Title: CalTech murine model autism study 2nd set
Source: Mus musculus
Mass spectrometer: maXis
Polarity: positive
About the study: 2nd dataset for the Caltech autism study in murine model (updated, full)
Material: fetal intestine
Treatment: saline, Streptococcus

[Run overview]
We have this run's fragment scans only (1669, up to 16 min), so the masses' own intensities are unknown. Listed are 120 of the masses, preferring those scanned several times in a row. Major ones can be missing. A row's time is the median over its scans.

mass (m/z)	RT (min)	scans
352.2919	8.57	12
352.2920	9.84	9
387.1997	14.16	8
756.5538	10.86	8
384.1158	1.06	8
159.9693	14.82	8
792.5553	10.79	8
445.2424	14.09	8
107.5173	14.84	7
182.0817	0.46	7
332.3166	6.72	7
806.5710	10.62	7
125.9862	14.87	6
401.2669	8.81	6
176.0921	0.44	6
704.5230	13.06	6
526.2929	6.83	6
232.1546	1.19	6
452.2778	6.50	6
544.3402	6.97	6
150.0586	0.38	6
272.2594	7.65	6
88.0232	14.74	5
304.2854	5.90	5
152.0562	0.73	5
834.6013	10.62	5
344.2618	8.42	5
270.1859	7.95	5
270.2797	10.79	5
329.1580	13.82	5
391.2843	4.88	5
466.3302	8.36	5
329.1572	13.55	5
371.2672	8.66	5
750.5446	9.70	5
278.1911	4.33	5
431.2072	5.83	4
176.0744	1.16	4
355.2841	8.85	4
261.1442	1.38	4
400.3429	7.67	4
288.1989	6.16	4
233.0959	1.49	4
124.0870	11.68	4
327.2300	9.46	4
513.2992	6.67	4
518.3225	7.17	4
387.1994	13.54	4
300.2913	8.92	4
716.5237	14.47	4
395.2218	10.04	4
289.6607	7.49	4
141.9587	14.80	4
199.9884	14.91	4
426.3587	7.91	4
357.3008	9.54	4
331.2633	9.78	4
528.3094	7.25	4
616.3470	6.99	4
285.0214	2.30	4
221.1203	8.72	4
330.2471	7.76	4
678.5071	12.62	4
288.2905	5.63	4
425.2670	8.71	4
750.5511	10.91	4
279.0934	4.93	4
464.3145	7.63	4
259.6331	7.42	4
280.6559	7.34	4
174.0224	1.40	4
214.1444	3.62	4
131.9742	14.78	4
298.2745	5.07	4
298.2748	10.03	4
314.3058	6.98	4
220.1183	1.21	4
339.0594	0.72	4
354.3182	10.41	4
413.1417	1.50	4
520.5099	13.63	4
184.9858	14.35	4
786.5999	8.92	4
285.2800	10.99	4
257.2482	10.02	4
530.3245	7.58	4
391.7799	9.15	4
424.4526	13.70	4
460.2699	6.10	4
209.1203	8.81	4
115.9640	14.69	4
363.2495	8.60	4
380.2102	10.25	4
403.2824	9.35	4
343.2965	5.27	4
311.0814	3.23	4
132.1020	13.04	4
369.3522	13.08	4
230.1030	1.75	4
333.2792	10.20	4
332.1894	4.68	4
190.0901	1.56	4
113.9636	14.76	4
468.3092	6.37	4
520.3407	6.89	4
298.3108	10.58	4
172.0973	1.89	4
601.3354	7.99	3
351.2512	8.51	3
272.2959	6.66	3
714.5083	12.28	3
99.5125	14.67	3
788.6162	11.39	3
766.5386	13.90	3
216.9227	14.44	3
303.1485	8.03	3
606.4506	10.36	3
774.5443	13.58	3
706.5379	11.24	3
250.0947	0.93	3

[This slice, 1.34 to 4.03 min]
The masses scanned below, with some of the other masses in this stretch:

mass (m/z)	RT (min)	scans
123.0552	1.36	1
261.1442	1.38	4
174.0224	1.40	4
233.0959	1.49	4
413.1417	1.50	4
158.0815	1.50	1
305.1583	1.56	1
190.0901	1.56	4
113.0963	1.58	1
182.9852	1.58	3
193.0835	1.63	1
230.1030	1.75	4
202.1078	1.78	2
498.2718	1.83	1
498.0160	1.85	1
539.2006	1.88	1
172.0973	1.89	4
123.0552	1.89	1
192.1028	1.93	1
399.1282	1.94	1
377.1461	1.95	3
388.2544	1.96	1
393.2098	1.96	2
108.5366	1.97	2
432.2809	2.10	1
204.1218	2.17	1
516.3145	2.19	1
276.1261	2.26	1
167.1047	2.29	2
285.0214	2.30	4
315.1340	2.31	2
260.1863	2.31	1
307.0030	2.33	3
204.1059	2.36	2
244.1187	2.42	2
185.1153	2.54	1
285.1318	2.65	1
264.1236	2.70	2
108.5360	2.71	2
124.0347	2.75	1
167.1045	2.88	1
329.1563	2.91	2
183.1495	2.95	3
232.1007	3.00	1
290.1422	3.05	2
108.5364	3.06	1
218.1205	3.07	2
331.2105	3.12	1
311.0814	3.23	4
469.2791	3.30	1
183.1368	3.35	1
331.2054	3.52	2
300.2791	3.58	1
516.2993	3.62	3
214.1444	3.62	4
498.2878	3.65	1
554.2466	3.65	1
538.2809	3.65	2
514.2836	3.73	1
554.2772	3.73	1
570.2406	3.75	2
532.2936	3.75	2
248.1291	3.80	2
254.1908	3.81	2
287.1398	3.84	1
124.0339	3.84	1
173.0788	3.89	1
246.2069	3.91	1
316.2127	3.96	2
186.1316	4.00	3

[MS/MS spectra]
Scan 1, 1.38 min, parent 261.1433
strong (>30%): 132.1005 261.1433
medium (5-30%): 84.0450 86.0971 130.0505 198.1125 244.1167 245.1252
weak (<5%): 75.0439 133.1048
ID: Precursor loses NH3 to 244.1167, C5H7NO3 to 132.1005. Low-mass fragments fit 130.0505 C5H8NO3+, 86.0971 C5H12N+, 84.0450 C4H6NO+, 75.0439 C3H7O2+.

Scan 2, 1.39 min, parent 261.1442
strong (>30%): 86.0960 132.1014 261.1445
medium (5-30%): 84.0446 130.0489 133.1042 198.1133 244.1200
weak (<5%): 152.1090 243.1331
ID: [M+H]+ of C11H20N2O5; a weak lead is 2-[[(4S)-4-amino-4-carboxybutanoyl]amino]hexanoic acid, CCCCC(NC(=O)CCC(N)C(=O)O)C(=O)O or something close to it. Likely class: Carboxylic acids and derivatives.
Peaks: 84.0446 = C4H6NO+; 86.0960 = C5H12N+; 132.1014 = C6H14NO2+; 198.1133 = C10H16NO3+; 261.1445 = precursor

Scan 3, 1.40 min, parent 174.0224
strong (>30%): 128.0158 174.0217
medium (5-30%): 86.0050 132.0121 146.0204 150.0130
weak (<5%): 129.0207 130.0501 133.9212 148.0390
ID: Composition C6H8NO3S+; not identified further. This scan alone may not settle the call.
Peaks: 86.0050 = C3H4NS+; 128.0158 = C5H6NOS+; 130.0501 = C5H8NO3+; 132.0121 = C4H6NO2S+; 174.0217 = precursor
Ranked candidates for C6H7NO3S [M+H]+: 0.14 7-oxo-4-thia-1-azabicyclo[3.2.0]heptane-2-carboxylic acid, O=C(O)C1CSC2CC(=O)N21; 0.13 CC(=O)C1=NC(C(=O)O)CS1 (in silico); 0.03 7-oxo-4-thia-1-azabicyclo[3.2.0]heptane-3-carboxylic acid, O=C(O)C1CN2C(=O)CC2S1; 0.70 none of these

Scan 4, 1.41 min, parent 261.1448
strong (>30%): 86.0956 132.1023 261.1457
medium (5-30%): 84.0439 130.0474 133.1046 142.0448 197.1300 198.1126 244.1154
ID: Likely formula C11H20N2O5 ([M+H]+, ion C11H21N2O5+). Likely class: Carboxylic acids and derivatives. This scan alone may not settle the call.
Peaks: 84.0439 = C4H6NO+; 86.0956 = C5H12N+; 132.1023 = C6H14NO2+; 198.1126 = C10H16NO3+; 261.1457 = precursor
Ranked candidates for C11H20N2O5 [M+H]+: 0.10 gamma-Glu-Ile, CCC(C)C(NC(=O)CCC(N)C(=O)O)C(=O)O; 0.06 gamma-Glutamylleucine, CC(C)CC(NC(=O)CCC(N)C(=O)O)C(=O)O; 0.03 Glu-Leu, CC(C)CC(NC(=O)C(N)CCC(=O)O)C(=O)O; 0.81 none of these

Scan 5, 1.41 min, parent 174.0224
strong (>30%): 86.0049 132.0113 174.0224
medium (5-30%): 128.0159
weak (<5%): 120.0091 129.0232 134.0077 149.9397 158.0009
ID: Composition C6H8NO3S+; not identified further. This scan alone may not settle the call.
Peaks: 128.0159 = C5H6NOS+; 132.0113 = C4H6NO2S+; 174.0224 = precursor
Ranked candidates for C6H7NO3S [M+H]+: 0.14 7-oxo-4-thia-1-azabicyclo[3.2.0]heptane-2-carboxylic acid, O=C(O)C1CSC2CC(=O)N21; 0.13 CC(=O)C1=NC(C(=O)O)CS1 (in silico); 0.03 7-oxo-4-thia-1-azabicyclo[3.2.0]heptane-3-carboxylic acid, O=C(O)C1CN2C(=O)CC2S1; 0.70 none of these

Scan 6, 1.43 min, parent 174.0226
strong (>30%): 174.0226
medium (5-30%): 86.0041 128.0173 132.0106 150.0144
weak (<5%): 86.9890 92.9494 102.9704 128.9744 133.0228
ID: Composition C6H8NO3S+; not identified further. This scan alone may not settle the call.
Peaks: 128.0173 = C5H6NOS+; 132.0106 = C4H6NO2S+; 174.0226 = precursor
Ranked candidates for C6H7NO3S [M+H]+: 0.14 7-oxo-4-thia-1-azabicyclo[3.2.0]heptane-2-carboxylic acid, O=C(O)C1CSC2CC(=O)N21; 0.13 CC(=O)C1=NC(C(=O)O)CS1 (in silico); 0.03 7-oxo-4-thia-1-azabicyclo[3.2.0]heptane-3-carboxylic acid, O=C(O)C1CN2C(=O)CC2S1; 0.70 none of these

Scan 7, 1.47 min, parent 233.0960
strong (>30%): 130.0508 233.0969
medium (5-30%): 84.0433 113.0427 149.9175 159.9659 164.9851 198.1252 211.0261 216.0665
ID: Tentative composition C9H17N2O3S+. This scan alone may not settle the call.

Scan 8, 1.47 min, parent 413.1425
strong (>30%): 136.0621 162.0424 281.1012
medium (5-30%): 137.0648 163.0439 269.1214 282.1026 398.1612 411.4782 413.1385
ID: Likely N6-Threonylcarbamoyladenosine, CC(O)C(NC(=O)Nc1ncnc2c1ncn2C1OC(CO)C(O)C1O)C(=O)O or a close isomer (C15H20N6O8, [M+H]+). Likely class: Purine nucleosides.
Peaks: 136.0621 = C5H6N5+; 162.0424 = C8H6N2O2+•; 281.1012 = C12H15N3O5+•; 413.1385 = precursor
Ranked candidates for C15H20N6O8 [M+H]+: 0.49 N6-Threonylcarbamoyladenosine, CC(O)C(NC(=O)Nc1ncnc2c1ncn2C1OC(CO)C(O)C1O)C(=O)O; 0.07 CC(O)C(NC(=O)Nc1ncnc2c1ncn2C1(O)COC(CO)C1O)C(=O)O; 0.06 CC(O)C(NC(=O)Nc1ncnc2c1ncn2C1(CO)OCC(O)C1O)C(=O)O; 0.38 none of these

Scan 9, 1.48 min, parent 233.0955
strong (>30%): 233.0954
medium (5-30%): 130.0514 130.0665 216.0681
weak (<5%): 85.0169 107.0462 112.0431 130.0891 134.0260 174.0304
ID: Tentative composition C9H17N2O3S+.

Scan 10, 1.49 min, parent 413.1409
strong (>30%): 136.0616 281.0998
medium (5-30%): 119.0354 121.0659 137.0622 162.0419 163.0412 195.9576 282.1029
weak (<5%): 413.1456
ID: [M+H]+ of C15H20N6O8; best candidate, uncertain: N6-Threonylcarbamoyladenosine, CC(O)C(NC(=O)Nc1ncnc2c1ncn2C1OC(CO)C(O)C1O)C(=O)O. Likely class: Purine nucleosides.
Peaks: 119.0354 = C5H3N4+; 121.0659 = C8H9O+; 162.0419 = C6H4N5O+; 281.0998 = C10H13N6O4+; 413.1456 = precursor
Ranked candidates for C15H20N6O8 [M+H]+: 0.63 N6-Threonylcarbamoyladenosine, CC(O)C(NC(=O)Nc1ncnc2c1ncn2C1OC(CO)C(O)C1O)C(=O)O; 0.37 none of these

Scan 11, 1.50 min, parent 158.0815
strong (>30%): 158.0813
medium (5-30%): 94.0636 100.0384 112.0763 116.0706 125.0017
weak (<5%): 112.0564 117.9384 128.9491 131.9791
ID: Likely formula C7H11NO3 ([M+H]+, ion C7H12NO3+). Likely class: Carboxylic acids and derivatives.
Peaks: 100.0384 = C4H6NO2+; 112.0763 = C6H10NO+; 116.0706 = C5H10NO2+; 158.0813 = precursor
Ranked candidates for C7H11NO3 [M+H]+: 0.33 N-acetylproline, CC(=O)N1CCCC1C(=O)O; 0.67 none of these

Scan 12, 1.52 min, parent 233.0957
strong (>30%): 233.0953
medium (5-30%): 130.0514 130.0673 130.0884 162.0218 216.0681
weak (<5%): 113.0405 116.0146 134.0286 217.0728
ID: Composition C9H17N2O3S+; not identified further.

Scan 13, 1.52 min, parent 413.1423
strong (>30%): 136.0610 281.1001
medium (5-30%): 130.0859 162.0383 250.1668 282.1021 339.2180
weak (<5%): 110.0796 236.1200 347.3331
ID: [M+H]+ of C15H20N6O8; best candidate, uncertain: N6-Threonylcarbamoyladenosine, CC(O)C(NC(=O)Nc1ncnc2c1ncn2C1OC(CO)C(O)C1O)C(=O)O. Likely class: Purine nucleosides.
Peaks: 130.0859 = C6H12NO2+; 250.1668 = C12H20N5O+; 281.1001 = C10H13N6O4+
Ranked candidates for C15H20N6O8 [M+H]+: 0.62 N6-Threonylcarbamoyladenosine, CC(O)C(NC(=O)Nc1ncnc2c1ncn2C1OC(CO)C(O)C1O)C(=O)O; 0.38 none of these

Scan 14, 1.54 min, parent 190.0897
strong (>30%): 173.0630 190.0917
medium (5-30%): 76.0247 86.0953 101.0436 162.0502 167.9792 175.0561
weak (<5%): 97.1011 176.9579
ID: Precursor loses NH3 to 173.0630. Low-mass fragments fit 97.1011 C7H13+.

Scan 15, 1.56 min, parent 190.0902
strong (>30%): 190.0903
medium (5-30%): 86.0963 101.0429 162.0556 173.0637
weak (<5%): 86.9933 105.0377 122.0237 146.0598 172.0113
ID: Likely formula C8H15NO2S ([M+H]+, ion C8H16NO2S+).
Peaks: 86.0963 = C5H12N+; 101.0429 = C5H9S+; 105.0377 = C4H9OS+; 173.0637 = C8H13O2S+; 190.0903 = precursor

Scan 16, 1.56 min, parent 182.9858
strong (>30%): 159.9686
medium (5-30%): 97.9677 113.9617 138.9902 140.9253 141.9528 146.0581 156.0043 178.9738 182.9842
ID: Reads as inorganic or metal-containing ion.

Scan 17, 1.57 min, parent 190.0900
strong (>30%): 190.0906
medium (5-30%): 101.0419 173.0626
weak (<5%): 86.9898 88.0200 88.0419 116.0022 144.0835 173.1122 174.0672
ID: Likely formula C8H15NO2S ([M+H]+, ion C8H16NO2S+). Likely class: Carboxylic acids and derivatives.
Peaks: 86.9898 = C3H3OS+; 101.0419 = C5H9S+; 144.0835 = C7H14NS+; 173.0626 = C8H13O2S+; 190.0906 = precursor

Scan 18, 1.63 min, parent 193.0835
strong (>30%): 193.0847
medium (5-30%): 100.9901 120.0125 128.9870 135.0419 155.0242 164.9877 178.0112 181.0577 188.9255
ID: Tentative composition C9H14NaO3+. Another ion of the same compound would help confirm this.

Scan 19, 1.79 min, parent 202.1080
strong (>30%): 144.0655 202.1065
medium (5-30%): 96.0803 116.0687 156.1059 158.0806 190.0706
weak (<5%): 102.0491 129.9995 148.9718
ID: Tentative composition C9H16NO4+.
Peaks: 96.0803 = C6H10N+; 144.0655 = C6H10NO3+; 158.0806 = C7H12NO3+; 202.1065 = precursor

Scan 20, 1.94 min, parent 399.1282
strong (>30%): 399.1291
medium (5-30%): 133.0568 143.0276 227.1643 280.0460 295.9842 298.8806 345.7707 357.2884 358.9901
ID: Composition C17H20N4NaO6+; not identified further. Another ion of the same compound would help confirm this.

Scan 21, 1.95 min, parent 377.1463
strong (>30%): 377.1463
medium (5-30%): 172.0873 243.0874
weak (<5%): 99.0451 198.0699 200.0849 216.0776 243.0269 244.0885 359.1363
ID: C17H20N4O6, [M+H]+: Riboflavin or an isomer (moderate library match). Cc1cc2nc3c(=O)[nH]c(=O)nc-3n(CC(O)C(O)C(O)CO)c2cc1C.
Peaks: 99.0451 = C5H7O2+; 172.0873 = C10H10N3+; 359.1363 = C17H19N4O5+; 377.1463 = precursor

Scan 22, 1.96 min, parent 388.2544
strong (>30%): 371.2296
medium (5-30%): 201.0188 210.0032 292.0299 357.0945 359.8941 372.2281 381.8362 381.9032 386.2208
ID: Tentative composition C16H38NO9+.

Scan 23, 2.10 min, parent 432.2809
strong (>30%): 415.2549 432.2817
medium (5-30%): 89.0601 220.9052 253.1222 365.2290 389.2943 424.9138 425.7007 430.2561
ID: Composition C18H42NO10+; not identified further. This scan alone may not settle the call.

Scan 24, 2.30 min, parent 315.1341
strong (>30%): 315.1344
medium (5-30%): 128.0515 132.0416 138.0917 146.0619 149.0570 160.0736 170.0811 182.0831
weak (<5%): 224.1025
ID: Likely formula C17H18N2O4 ([M+H]+, ion C17H19N2O4+).

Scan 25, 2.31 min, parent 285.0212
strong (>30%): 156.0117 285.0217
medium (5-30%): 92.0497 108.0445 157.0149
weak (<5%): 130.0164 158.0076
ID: Level 2: Sulfachloropyridazine | C10H9ClN4O2S | [M+H]+ | Nc1ccc(S(=O)(=O)Nc2ccc(Cl)nn2)cc1 The isomer Sulfaclozine (Nc1ccc(S(=O)(=O)Nc2cncc(Cl)n2)cc1) fits about as well. Compound class: Benzenoids > Benzene and substituted derivatives.
Peaks: 92.0497 = C6H6N+; 108.0445 = C6H6NO+; 130.0164 = C4H5ClN3+; 156.0117 = C6H6NO2S+; 285.0217 = precursor

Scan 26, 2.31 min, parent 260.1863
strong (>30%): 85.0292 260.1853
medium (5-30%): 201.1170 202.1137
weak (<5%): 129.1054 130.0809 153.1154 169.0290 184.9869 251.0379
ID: Tentative composition C13H26NO4+.
Peaks: 85.0292 = C4H5O2+; 260.1853 = precursor

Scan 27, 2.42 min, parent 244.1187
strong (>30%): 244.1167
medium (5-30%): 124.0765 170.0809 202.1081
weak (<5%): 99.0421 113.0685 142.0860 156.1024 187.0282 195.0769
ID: Precursor loses C2H2O to 202.1081. Low-mass fragments fit 156.1024 C8H14NO2+.

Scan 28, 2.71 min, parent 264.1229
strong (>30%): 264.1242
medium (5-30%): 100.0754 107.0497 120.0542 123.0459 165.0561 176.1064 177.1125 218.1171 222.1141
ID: Likely formula C14H17NO4 ([M+H]+, ion C14H18NO4+).

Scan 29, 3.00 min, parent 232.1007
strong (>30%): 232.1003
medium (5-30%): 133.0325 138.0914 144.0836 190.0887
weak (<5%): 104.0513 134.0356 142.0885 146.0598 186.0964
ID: Tentative composition C10H18NO3S+. The call may need more than this one scan.

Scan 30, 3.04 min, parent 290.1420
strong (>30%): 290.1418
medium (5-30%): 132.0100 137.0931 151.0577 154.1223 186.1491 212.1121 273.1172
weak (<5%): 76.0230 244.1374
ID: Precursor loses CH2O2 to 244.1374.

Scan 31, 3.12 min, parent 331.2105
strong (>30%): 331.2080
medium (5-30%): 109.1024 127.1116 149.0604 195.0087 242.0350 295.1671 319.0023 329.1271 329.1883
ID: Low-mass fragments fit 127.1116 C8H15O+.

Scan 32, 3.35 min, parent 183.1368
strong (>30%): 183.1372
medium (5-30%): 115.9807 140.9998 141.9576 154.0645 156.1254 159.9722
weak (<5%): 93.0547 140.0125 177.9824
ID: Precursor loses HCN to 156.1254.

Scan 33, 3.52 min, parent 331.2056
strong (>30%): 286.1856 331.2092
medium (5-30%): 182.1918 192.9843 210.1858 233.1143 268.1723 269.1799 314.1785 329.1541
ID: Precursor loses NH3 to 314.1785.

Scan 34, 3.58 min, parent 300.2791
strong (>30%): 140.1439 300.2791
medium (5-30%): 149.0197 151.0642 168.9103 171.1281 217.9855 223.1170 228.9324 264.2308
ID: Unassigned.

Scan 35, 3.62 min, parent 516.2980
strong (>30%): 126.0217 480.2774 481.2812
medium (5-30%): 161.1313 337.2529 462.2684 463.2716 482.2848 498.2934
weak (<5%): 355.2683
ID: taurohyocholic acid, CC(CCC(=O)NCCS(=O)(=O)O)C1CCC2C3C(O)C(O)C4CC(O)CCC4(C)C3CCC12C or a close isomer (C26H45NO7S, [M+H]+). Likely class: Steroids and steroid derivatives.
Peaks: 126.0217 = C2H8NO3S+; 337.2529 = C24H33O+; 355.2683 = C21H39O2S+; 462.2684 = C26H40NO4S+; 480.2774 = C26H42NO5S+
Ranked candidates for C26H45NO7S [M+H]+: 0.31 taurohyocholic acid, CC(CCC(=O)NCCS(=O)(=O)O)C1CCC2C3C(O)C(O)C4CC(O)CCC4(C)C3CCC12C; 0.07 CC(CCC(=O)NCCS(=O)(=O)O)C1CCC2C3CC(O)C4CC(O)CCC4(C)C3CC(O)C12C; 0.05 CC(CCC(=O)NCCS(=O)(=O)O)C1CCC2C3(O)CCC4CC(O)CCC4(C)C3CC(O)C12C; 0.57 none of these

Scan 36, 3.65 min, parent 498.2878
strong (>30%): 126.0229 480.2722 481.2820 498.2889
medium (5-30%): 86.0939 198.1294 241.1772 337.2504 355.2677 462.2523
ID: Elutes with scan 35, and together they fit one molecule, C26H45NO7S, as [M+H]+ there and [M+H-H2O]+ here. So this ion is probably C26H44NO6S+.

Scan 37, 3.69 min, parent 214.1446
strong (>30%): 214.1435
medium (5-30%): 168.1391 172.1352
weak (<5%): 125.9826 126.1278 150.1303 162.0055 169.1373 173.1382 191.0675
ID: Composition C11H20NO3+; not identified further. This scan alone may not settle the call.

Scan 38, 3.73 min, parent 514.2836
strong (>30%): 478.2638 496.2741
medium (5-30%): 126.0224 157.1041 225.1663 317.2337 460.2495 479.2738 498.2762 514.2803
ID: Likely formula C26H43NO7S ([M+H]+, ion C26H44NO7S+).
Peaks: 126.0224 = C2H8NO3S+; 157.1041 = C9H17S+; 317.2337 = C17H33O5+; 460.2495 = C23H40O7S+•; 478.2638 = C26H40NO5S+; 496.2741 = C26H42NO6S+; 514.2803 = precursor
Ranked candidates for C26H43NO7S [M+H]+: 0.34 7-oxo-taurodeoxycholate, CC(CCC(=O)NCCS(=O)(=O)O)C1CCC2C3C(=O)CC4CC(O)CCC4(C)C3CC(O)C12C; 0.04 CC(CCC(=O)NCCS(=O)(=O)O)C1CCC2C3C(O)CC4CC(O)CCC4(C)C3CC(=O)C12C; 0.62 none of these

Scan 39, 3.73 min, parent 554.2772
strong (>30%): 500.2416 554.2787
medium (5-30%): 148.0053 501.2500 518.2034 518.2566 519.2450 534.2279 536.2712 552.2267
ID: Tentative composition C26H45NNaO8S+.

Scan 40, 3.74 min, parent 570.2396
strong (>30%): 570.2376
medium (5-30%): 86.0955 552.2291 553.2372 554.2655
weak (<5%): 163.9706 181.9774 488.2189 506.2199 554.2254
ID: Precursor loses H2O to 552.2291.

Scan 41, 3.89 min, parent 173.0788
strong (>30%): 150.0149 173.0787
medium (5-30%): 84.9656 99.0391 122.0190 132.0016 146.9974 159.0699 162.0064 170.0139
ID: Tentative composition C6H14NaO4+. The call may need more than this one scan. Much of the strong signal is not assigned to this ion.

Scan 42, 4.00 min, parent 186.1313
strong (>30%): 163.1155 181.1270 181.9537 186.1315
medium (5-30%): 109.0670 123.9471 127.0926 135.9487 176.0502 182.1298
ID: Not annotated.

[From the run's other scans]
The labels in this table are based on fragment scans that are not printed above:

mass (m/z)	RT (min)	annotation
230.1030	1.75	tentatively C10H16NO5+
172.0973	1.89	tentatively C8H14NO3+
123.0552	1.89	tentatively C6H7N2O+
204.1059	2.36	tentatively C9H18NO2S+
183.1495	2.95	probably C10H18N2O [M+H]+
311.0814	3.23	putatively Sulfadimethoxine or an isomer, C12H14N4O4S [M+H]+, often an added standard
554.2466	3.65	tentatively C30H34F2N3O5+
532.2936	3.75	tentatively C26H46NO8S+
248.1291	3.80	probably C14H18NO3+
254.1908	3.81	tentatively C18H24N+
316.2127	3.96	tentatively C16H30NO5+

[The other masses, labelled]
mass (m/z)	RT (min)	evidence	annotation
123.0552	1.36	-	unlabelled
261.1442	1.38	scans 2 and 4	tentatively 2-[[(4S)-4-amino-4-carboxybutanoyl]amino]hexanoic acid or an isomer, C11H20N2O5 [M+H]+
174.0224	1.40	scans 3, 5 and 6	probably C6H8NO3S+
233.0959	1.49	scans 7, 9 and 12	tentatively C9H17N2O3S+
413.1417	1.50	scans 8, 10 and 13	likely N6-Threonylcarbamoyladenosine or an isomer, C15H20N6O8 [M+H]+
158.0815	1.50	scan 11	probably C7H11NO3 [M+H]+
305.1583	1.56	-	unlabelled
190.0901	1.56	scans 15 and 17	probably C8H15NO2S [M+H]+
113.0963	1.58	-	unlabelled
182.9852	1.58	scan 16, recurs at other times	probably an inorganic or metal-containing ion (perhaps background, or a peak's tail)
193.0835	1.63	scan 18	tentatively C9H14NaO3+
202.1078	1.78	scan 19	tentatively C9H16NO4+
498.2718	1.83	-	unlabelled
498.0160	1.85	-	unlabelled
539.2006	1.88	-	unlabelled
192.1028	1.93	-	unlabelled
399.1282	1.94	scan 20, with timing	probably [M+Na]+ of the molecule that gives 377.1461 (tentatively Riboflavin or an isomer)
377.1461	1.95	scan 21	tentatively Riboflavin or an isomer, C17H20N4O6 [M+H]+
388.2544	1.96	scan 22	tentatively C16H38NO9+
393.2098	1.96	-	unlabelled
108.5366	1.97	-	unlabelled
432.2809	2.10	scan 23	probably C18H42NO10+
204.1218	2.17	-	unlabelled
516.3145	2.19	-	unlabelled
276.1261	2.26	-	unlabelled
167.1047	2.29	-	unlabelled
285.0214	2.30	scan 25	putatively Sulfachloropyridazine or an isomer, C10H9ClN4O2S [M+H]+, often an added standard
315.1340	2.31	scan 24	probably C17H18N2O4 [M+H]+
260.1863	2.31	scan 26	tentatively C13H26NO4+
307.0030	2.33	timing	probably [M+Na]+ of the molecule that gives 285.0214 (putatively Sulfachloropyridazine or an isomer), often an added standard
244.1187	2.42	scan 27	unlabelled
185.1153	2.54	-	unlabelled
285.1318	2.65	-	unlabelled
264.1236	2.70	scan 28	probably C14H17NO4 [M+H]+
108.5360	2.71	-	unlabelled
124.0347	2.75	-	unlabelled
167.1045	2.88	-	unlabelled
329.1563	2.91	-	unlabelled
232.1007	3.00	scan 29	tentatively C10H18NO3S+
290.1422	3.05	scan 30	unlabelled
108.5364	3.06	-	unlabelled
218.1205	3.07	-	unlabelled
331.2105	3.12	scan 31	unlabelled
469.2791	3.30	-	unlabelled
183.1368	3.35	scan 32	unlabelled
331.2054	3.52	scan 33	unlabelled
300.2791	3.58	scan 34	unlabelled
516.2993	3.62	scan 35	taurohyocholic acid or an isomer, C26H45NO7S [M+H]+
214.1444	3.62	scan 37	probably C11H20NO3+
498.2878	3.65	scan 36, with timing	probably [M+H-H2O]+ of the molecule that gives 516.2993 (taurohyocholic acid or an isomer)
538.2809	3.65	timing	probably [M+Na]+ of the molecule that gives 516.2993 (taurohyocholic acid or an isomer)
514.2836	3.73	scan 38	probably C26H43NO7S [M+H]+
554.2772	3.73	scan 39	tentatively C26H45NNaO8S+
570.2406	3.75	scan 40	unlabelled
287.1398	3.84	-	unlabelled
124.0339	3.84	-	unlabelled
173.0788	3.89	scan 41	tentatively C6H14NaO4+ (the spectrum may be mixed)
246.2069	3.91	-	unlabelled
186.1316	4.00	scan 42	unlabelled

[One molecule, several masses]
- At 1.95 min, 2 masses probably come from one molecule, tentatively Riboflavin or an isomer (C17H20N4O6): 377.1461 [M+H]+ and 399.1282 [M+Na]+.
- At 2.30 min, 2 masses probably come from one molecule, putatively Sulfachloropyridazine or an isomer (C10H9ClN4O2S), often an added standard: 285.0214 [M+H]+ and 307.0030 [M+Na]+.
- At 3.62 min, 3 masses probably come from one molecule, taurohyocholic acid or an isomer (C26H45NO7S): 516.2993 [M+H]+, 538.2809 [M+Na]+ and 498.2878 [M+H-H2O]+.